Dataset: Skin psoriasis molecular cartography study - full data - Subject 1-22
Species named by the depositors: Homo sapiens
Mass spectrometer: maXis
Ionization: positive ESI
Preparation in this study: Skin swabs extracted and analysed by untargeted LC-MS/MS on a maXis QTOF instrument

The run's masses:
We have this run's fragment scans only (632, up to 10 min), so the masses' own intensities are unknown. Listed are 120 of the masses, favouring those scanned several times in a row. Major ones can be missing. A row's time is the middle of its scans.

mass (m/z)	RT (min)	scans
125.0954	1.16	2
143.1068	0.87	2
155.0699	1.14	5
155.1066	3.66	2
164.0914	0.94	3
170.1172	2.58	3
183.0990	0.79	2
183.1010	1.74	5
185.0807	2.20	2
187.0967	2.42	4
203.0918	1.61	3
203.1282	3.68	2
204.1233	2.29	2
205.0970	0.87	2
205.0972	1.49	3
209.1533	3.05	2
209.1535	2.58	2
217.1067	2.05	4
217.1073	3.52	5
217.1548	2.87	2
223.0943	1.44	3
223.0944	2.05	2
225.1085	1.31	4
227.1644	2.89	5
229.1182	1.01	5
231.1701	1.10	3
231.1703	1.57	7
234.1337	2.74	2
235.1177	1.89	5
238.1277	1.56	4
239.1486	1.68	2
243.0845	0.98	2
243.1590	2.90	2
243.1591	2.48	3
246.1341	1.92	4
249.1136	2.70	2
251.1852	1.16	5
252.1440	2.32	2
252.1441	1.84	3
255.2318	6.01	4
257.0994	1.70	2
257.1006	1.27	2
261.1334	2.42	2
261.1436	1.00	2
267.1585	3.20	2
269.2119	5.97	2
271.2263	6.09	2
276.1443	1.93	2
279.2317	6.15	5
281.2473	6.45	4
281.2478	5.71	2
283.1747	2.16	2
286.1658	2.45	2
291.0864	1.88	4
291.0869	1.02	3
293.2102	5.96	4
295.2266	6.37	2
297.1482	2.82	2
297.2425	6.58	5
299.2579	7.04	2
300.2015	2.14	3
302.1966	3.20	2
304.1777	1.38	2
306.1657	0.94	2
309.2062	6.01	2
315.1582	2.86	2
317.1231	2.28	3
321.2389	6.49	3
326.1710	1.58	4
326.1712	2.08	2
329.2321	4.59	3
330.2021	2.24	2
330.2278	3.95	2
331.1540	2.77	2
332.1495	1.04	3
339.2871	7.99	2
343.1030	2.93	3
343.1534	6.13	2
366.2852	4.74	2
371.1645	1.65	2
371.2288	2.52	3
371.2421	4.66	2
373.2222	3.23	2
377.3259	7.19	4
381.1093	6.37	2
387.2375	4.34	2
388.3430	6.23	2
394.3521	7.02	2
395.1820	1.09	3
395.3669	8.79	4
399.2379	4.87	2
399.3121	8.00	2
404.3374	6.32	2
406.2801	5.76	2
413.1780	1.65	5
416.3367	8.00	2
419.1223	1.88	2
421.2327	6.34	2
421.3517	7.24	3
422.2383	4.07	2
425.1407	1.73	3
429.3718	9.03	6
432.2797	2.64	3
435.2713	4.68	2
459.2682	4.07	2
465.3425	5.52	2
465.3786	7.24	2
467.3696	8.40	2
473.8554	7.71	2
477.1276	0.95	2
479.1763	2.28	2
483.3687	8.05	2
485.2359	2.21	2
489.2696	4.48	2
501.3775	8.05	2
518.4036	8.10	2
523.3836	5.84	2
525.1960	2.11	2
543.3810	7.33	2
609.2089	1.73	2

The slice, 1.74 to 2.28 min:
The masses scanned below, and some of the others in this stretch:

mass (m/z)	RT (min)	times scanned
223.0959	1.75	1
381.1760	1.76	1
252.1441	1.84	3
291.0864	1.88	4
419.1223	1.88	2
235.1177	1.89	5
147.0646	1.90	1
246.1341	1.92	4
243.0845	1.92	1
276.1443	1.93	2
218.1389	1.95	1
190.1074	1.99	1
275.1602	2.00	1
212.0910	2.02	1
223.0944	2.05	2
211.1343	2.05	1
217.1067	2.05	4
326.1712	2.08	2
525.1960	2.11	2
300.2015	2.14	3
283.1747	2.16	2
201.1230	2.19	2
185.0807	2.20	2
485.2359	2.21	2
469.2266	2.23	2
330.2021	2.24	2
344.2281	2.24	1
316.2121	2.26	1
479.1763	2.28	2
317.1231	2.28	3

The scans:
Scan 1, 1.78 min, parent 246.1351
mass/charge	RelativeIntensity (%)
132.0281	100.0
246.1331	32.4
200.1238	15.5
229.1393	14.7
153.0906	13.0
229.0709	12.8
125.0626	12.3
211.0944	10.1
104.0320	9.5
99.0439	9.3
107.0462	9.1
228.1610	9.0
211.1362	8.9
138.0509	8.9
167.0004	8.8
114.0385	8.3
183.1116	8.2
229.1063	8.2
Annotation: Ion formula probably C11H20NO5+. This scan alone may not settle the call.
Assigned peaks: 99.0439: C5H7O2+; 132.0281: C4H6NO4+; 153.0906: C9H13O2+ (C2H7NO3 lost); 229.1063: C11H17O5+ (NH3 lost); 246.1331: C11H20NO5+ (precursor)

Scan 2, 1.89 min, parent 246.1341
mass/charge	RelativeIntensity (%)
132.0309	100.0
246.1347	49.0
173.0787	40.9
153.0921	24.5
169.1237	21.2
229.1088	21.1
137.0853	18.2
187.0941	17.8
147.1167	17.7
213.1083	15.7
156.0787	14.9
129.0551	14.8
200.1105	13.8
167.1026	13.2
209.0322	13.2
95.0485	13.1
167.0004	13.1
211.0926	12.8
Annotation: Ion formula probably C11H20NO5+. This scan alone may not settle the call. Some main peaks are unassigned, so the spectrum may be mixed.

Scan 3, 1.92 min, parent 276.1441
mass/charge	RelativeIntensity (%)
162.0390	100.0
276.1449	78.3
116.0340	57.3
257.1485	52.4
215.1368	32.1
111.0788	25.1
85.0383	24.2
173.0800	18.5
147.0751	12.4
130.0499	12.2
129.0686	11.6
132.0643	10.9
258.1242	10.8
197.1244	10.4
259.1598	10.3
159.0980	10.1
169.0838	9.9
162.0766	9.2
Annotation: The ion is C12H22NO6+. Another ion of the same compound would help confirm this.
Assigned peaks: 116.0340: C4H6NO3+; 129.0686: C10H9+; 130.0499: C5H8NO3+; 132.0643: C5H10NO3+; 162.0390: C5H8NO5+; 162.0766: C6H12NO4+; 173.0800: C8H13O4+; 276.1449: C12H22NO6+ (precursor)

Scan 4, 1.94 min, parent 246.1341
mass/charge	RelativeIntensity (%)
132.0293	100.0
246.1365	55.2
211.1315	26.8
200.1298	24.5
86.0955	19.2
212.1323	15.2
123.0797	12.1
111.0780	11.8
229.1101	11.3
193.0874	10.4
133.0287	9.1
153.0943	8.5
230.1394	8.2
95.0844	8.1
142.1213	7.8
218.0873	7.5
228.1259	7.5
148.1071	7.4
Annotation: Precursor loses CH2O2 to 200.1298. Fragments with one fitting formula: 86.0955 C5H12N+. Formula: undetermined. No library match.

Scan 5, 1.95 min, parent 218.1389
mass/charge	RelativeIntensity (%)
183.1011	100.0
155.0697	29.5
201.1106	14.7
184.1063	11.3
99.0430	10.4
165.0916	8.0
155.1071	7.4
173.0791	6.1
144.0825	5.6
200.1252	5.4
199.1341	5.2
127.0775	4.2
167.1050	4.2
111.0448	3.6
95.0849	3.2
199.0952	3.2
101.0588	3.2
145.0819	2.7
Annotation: Likely formula C10H16O4 ([M+NH4]+, ion C10H20NO4+).
Possible structures for C10H16O4 [M+NH4]+ (probability): 6,9-dioxo-decanoic acid, CC(=O)CCC(=O)CCCCC(=O)O, p=0.06; 2-[1-(carboxymethyl)cyclohexyl]acetic acid, O=C(O)CC1(CC(=O)O)CCCCC1, p=0.04; CC12CCC3(C)C(C)(OOC3(C)O1)O2, p=0.04; none of these, p=0.86
Assigned peaks: 99.0430: C5H7O2+; 155.0697: C8H11O3+; 155.1071: C9H15O2+ (CH5NO2 lost); 165.0916: C10H13O2+ (2 H2O + NH3 lost); 183.1011: C10H15O3+ (H2O + NH3 lost); 201.1106: C10H17O4+ (NH3 lost)

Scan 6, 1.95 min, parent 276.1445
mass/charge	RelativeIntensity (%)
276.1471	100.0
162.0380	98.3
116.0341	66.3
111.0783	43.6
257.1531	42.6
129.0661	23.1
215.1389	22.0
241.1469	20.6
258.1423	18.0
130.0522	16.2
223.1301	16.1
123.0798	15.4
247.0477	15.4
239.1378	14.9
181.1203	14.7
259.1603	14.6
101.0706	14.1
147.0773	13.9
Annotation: Fragments with one fitting formula: 116.0341 C4H6NO3+, 101.0706 C4H9N2O+. Formula: undetermined. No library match.

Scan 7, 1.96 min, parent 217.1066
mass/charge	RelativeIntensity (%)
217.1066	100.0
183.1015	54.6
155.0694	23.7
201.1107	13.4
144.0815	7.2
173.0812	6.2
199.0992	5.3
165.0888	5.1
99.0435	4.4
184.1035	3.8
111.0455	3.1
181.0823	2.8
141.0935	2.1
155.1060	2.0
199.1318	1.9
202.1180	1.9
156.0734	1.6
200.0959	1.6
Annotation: Ion formula probably C10H17O5+.

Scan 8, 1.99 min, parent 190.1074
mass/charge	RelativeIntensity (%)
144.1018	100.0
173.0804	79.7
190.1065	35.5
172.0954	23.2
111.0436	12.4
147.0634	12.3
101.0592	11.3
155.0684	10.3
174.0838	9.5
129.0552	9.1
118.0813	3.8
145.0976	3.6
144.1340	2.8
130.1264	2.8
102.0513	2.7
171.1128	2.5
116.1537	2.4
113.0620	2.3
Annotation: The ion is C8H16NO4+.
Assigned peaks: 101.0592: C5H9O2+ (C3H7NO2 lost); 111.0436: C6H7O2+; 129.0552: C6H9O3+ (C2H7NO lost); 144.1018: C7H14NO2+ (CH2O2 lost); 172.0954: C8H14NO3+ (H2O lost); 173.0804: C8H13O4+ (NH3 lost); 190.1065: C8H16NO4+ (precursor)

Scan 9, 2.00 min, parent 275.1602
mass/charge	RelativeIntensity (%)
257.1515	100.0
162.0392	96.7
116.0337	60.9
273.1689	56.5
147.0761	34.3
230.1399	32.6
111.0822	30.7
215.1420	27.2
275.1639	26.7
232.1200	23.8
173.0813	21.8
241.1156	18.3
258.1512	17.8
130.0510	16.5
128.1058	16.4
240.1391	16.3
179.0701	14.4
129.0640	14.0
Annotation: Precursor loses CH3NO to 230.1399. Fragments with one fitting formula: 116.0337 C4H6NO3+. Formula: undetermined. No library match.

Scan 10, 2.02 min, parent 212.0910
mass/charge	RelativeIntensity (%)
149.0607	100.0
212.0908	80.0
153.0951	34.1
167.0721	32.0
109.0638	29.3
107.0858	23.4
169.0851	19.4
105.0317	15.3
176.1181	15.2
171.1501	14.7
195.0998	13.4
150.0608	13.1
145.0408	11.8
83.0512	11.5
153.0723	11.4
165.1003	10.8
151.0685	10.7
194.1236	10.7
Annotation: Ion formula probably C10H14NO4+.

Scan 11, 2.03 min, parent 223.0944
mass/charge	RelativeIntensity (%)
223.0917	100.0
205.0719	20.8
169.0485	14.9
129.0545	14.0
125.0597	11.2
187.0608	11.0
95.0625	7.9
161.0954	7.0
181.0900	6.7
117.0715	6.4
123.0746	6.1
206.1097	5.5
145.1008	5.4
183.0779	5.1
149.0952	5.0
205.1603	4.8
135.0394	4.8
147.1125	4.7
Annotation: Precursor loses C2H2O3 to 149.0952. Fragments with one fitting formula: 145.1008 C11H13+. Formula: undetermined. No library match.

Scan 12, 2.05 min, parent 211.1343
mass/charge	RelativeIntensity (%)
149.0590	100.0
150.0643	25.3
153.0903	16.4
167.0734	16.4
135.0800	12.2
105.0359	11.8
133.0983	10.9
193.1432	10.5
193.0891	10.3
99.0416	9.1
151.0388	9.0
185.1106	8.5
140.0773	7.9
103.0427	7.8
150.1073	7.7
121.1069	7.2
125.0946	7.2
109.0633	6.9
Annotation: Ion formula probably C12H19O3+. This scan alone may not settle the call.
Assigned peaks: 135.0800: C9H11O+ (C3H8O2 lost); 149.0590: C9H9O2+; 153.0903: C9H13O2+ (C3H6O lost)

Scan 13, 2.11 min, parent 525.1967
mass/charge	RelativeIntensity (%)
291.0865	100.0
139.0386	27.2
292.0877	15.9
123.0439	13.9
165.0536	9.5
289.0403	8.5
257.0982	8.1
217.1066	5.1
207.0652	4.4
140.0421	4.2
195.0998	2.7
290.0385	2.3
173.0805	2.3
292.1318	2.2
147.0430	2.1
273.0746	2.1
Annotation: Ion formula probably C25H33O12+.
Assigned peaks: 123.0439: C7H7O2+; 139.0386: C7H7O3+; 165.0536: C9H9O3+; 207.0652: C11H11O4+; 217.1066: C10H17O5+; 289.0403: C7H13O12+; 291.0865: C15H15O6+

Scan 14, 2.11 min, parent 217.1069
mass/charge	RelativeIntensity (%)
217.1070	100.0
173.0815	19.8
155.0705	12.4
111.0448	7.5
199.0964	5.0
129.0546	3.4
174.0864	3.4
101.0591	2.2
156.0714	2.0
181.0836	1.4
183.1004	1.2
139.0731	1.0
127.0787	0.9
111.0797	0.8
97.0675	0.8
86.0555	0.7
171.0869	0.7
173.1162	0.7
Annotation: The ion is C10H17O5+. Another ion of the same compound would help confirm this.
Assigned peaks: 101.0591: C5H9O2+; 111.0448: C6H7O2+; 111.0797: C7H11O+; 129.0546: C6H9O3+ (C4H8O2 lost); 155.0705: C8H11O3+ (C2H6O2 lost); 173.0815: C8H13O4+ (C2H4O lost); 199.0964: C10H15O4+ (H2O lost); 217.1070: C10H17O5+ (precursor)

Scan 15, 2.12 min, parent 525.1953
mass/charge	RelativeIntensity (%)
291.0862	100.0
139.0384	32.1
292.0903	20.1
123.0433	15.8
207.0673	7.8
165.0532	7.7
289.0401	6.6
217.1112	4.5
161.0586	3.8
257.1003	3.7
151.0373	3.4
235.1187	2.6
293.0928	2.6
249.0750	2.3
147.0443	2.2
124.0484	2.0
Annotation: Ion formula probably C25H33O12+.
Assigned peaks: 123.0433: C7H7O2+; 139.0384: C7H7O3+; 165.0532: C9H9O3+; 289.0401: C7H13O12+; 291.0862: C15H15O6+

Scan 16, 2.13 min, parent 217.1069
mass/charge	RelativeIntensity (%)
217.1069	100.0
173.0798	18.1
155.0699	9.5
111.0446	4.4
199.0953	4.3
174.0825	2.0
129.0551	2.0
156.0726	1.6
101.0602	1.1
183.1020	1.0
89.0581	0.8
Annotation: The ion is C10H17O5+. Another ion of the same compound would help confirm this.
Assigned peaks: 101.0602: C5H9O2+; 111.0446: C6H7O2+; 129.0551: C6H9O3+ (C4H8O2 lost); 155.0699: C8H11O3+ (C2H6O2 lost); 173.0798: C8H13O4+ (C2H4O lost); 199.0953: C10H15O4+ (H2O lost); 217.1069: C10H17O5+ (precursor)

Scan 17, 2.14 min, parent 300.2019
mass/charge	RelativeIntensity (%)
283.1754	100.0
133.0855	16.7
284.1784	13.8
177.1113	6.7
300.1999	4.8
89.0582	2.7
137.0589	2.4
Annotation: Best structure, with high confidence: Hexaethylene glycol, OCCOCCOCCOCCOCCOCCO (C12H26O7, [M+NH4]+). Class: Organooxygen compounds.
Possible structures for C12H26O7 [M+NH4]+ (probability): Hexaethylene glycol, OCCOCCOCCOCCOCCOCCO, p=0.96; none of these, p=0.04
Assigned peaks: 133.0855: C6H13O3+ from *CCOCCOCCO; 283.1754: C12H27O7+ (NH3 lost); 300.1999: C12H30NO7+ (precursor)

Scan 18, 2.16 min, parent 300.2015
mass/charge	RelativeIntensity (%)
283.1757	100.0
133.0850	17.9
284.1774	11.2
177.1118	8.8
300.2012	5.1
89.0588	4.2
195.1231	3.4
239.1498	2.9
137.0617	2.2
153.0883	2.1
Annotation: Best structure, with high confidence: Hexaethylene glycol, OCCOCCOCCOCCOCCOCCO (C12H26O7, [M+NH4]+). Class: Organooxygen compounds.
Possible structures for C12H26O7 [M+NH4]+ (probability): Hexaethylene glycol, OCCOCCOCCOCCOCCOCCO, p=0.95; none of these, p=0.05
Assigned peaks: 89.0588: C4H9O2+ from *CCOCCO; 133.0850: C6H13O3+ from *CCOCCOCCO; 283.1757: C12H27O7+ (NH3 lost); 300.2012: C12H30NO7+ (precursor)

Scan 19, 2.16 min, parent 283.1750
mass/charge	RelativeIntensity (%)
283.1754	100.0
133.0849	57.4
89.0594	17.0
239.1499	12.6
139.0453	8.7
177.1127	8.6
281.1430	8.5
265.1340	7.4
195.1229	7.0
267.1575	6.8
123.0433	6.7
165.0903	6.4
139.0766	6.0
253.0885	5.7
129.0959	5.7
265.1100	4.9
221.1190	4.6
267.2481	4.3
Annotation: Appears at about the same time as scan 17, and together they fit one molecule, C12H26O7, as [M+NH4]+ there and [M+H]+ here. Tentatively Hexaethylene glycol, OCCOCCOCCOCCOCCOCCO (C12H26O7, [M+H]+). Class: Organooxygen compounds.
Possible structures for C12H26O7 [M+H]+ (probability): Hexaethylene glycol, OCCOCCOCCOCCOCCOCCO, p=0.58; none of these, p=0.42
Assigned peaks: 89.0594: C4H9O2+; 123.0433: C7H7O2+; 133.0849: C6H13O3+; 165.0903: C10H13O2+; 177.1127: C8H17O4+; 195.1229: C8H19O5+ (C4H8O2 lost); 239.1499: C10H23O6+ (C2H4O lost); 283.1754: C12H27O7+ (precursor)

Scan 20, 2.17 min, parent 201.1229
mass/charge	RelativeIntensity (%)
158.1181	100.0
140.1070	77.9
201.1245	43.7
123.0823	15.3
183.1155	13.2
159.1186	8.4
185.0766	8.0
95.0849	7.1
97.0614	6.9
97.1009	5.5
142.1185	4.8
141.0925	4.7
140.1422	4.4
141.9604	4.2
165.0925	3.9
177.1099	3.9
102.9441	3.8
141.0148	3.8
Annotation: Likely formula C9H16N2O3 ([M+H]+, ion C9H17N2O3+). This scan alone may not settle the call.
Assigned peaks: 95.0849: C7H11+; 97.1009: C7H13+; 140.1070: C8H14NO+ (CH3NO2 lost); 158.1181: C8H16NO2+ (HNCO lost); 201.1245: C9H17N2O3+ (precursor)

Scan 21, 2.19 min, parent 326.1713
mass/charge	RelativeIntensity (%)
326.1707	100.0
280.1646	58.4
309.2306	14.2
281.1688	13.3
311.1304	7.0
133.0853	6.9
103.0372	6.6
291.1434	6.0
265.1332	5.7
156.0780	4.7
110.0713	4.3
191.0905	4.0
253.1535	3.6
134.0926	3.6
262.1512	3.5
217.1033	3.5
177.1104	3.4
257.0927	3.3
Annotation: Ion formula probably C15H24N3O5+. This scan alone may not settle the call.
Possible structures for C15H23N3O5 [M+H]+ (probability): O=C(O)CCCCCCCC(=O)NC(Cc1cnc[nH]1)C(=O)O (in silico), p=0.13; none of these, p=0.87
Assigned peaks: 110.0713: C5H8N3+; 133.0853: C6H13O3+; 134.0926: C4H12N3O2+; 191.0905: C8H15O5+; 253.1535: C13H21N2O3+ (C2H3NO2 lost); 280.1646: C14H22N3O3+ (CH2O2 lost); 326.1707: C15H24N3O5+ (precursor)

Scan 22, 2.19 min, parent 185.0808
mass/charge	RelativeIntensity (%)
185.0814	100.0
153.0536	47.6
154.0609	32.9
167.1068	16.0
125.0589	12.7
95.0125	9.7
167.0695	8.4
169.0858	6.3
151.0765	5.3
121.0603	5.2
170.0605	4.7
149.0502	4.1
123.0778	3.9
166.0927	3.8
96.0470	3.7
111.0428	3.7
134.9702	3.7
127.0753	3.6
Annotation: Likely formula C9H12O4 ([M+H]+, ion C9H13O4+).
Possible structures for C9H12O4 [M+H]+ (probability): 3,4,5-Trimethoxyphenol, COc1cc(O)cc(OC)c1OC, p=0.35; COC(=O)C1=C(O)C(C)C=C(O)C1, p=0.09; 2,4,5-trimethoxyphenol, COc1cc(OC)c(OC)cc1O, p=0.08; 2,3,5-trimethoxyphenol, COc1cc(O)c(OC)c(OC)c1, p=0.03; none of these, p=0.45
Assigned peaks: 95.0125: C5H3O2+ (C4H10O2 lost); 111.0428: C6H7O2+ (C3H6O2 lost); 125.0589: C7H9O2+ (C2H4O2 lost); 127.0753: C7H11O2+ (C2H2O2 lost); 153.0536: C8H9O3+ (CH4O lost); 167.0695: C9H11O3+ (H2O lost); 185.0814: C9H13O4+ (precursor)

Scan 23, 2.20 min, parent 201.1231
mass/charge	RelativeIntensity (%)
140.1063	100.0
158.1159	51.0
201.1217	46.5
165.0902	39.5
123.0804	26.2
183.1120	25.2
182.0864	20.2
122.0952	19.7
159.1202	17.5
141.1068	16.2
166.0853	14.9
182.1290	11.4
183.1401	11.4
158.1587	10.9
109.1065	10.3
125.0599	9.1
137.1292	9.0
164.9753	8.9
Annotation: Likely formula C9H16N2O3 ([M+H]+, ion C9H17N2O3+).

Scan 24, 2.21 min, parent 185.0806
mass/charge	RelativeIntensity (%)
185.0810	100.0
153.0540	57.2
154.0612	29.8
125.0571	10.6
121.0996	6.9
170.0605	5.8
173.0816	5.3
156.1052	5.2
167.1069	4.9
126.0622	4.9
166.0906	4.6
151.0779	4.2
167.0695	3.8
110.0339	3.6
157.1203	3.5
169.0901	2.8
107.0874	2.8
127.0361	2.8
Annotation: The ion is C9H13O4+. Possibly formed in the source.
Assigned peaks: 153.0540: C8H9O3+ (CH4O lost); 154.0612: C8H10O3+•; 167.0695: C9H11O3+ (H2O lost); 185.0810: C9H13O4+ (precursor)

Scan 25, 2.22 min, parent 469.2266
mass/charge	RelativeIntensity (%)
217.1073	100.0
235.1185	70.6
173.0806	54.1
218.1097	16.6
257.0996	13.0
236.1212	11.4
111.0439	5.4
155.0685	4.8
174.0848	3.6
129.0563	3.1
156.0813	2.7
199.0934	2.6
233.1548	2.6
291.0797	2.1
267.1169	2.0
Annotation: The ion is C20H37O12+.
Assigned peaks: 111.0439: C6H7O2+; 173.0806: C8H13O4+; 217.1073: C10H17O5+; 235.1185: C10H19O6+

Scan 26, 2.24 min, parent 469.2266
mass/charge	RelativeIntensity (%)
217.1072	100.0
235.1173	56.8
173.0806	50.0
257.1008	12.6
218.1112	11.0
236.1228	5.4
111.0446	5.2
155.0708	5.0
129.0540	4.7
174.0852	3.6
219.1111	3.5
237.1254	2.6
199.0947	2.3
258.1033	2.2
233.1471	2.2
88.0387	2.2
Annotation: The ion is C20H37O12+.
Assigned peaks: 111.0446: C6H7O2+; 129.0540: C6H9O3+; 155.0708: C8H11O3+; 173.0806: C8H13O4+; 217.1072: C10H17O5+; 235.1173: C10H19O6+; 257.1008: C12H17O6+

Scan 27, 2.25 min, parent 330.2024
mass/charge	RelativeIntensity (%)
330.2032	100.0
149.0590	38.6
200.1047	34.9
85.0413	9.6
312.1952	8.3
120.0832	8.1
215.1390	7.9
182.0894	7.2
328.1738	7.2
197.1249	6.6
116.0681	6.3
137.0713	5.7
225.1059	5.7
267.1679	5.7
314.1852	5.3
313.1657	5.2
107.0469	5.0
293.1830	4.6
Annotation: Ion formula probably C18H29NNaO3+. This scan alone may not settle the call.
Possible structures for C18H29NO3 [M+Na]+ (probability): Dihydrocapsaicin, COc1cc(CNC(=O)CCCCCCC(C)C)ccc1O, p=0.16; n-vanillyldecanamide, CCCCCCCCCC(=O)NCc1ccc(O)c(OC)c1, p=0.03; none of these, p=0.81
Assigned peaks: 107.0469: C5H8NaO+; 149.0590: C9H9O2+; 200.1047: C11H15NNaO+; 215.1390: C13H20NaO+; 312.1952: C18H27NNaO2+ (H2O lost); 314.1852: C18H27NaO3+•; 330.2032: C18H29NNaO3+ (precursor)

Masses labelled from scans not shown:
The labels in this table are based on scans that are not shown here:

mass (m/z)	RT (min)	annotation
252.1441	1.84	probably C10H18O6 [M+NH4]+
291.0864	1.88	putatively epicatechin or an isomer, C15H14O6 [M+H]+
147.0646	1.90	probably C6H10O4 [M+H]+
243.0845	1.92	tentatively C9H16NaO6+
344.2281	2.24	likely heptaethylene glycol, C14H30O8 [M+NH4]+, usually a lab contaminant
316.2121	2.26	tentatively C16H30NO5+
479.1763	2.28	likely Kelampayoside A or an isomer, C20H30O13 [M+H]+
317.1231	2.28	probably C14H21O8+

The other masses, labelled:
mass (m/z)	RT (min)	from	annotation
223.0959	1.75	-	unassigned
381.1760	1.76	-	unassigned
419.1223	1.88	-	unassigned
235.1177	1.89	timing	probably [M+H]+ of the molecule that gives 252.1441 (C10H18O6)
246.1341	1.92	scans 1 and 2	tentatively C11H20NO5+
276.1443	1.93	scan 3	probably C12H22NO6+
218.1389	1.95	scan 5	probably C10H16O4 [M+NH4]+
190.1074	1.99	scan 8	C8H16NO4+
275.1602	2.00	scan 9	unassigned
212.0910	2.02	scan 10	tentatively C10H14NO4+
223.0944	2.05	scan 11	unassigned
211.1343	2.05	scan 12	tentatively C12H19O3+
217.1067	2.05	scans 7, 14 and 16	tentatively C10H17O5+
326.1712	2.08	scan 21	tentatively C15H24N3O5+
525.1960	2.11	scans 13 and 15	tentatively C25H33O12+
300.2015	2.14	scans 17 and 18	Hexaethylene glycol, C12H26O7 [M+NH4]+, usually a lab contaminant
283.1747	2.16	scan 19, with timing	probably [M+H]+ of the molecule that gives 300.2015 (Hexaethylene glycol), usually a lab contaminant
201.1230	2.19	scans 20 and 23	probably C9H16N2O3 [M+H]+
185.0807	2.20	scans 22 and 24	probably C9H12O4 [M+H]+
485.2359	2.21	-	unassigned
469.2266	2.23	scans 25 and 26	C20H37O12+
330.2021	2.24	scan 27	tentatively C18H29NNaO3+

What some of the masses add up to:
- At 1.84 min, 2 masses probably come from one molecule, C10H18O6: 252.1441 [M+NH4]+ and 235.1177 [M+H]+.
- At 2.14 min, 2 masses probably come from one molecule, Hexaethylene glycol (C12H26O7), usually a lab contaminant: 300.2015 [M+NH4]+ and 283.1747 [M+H]+.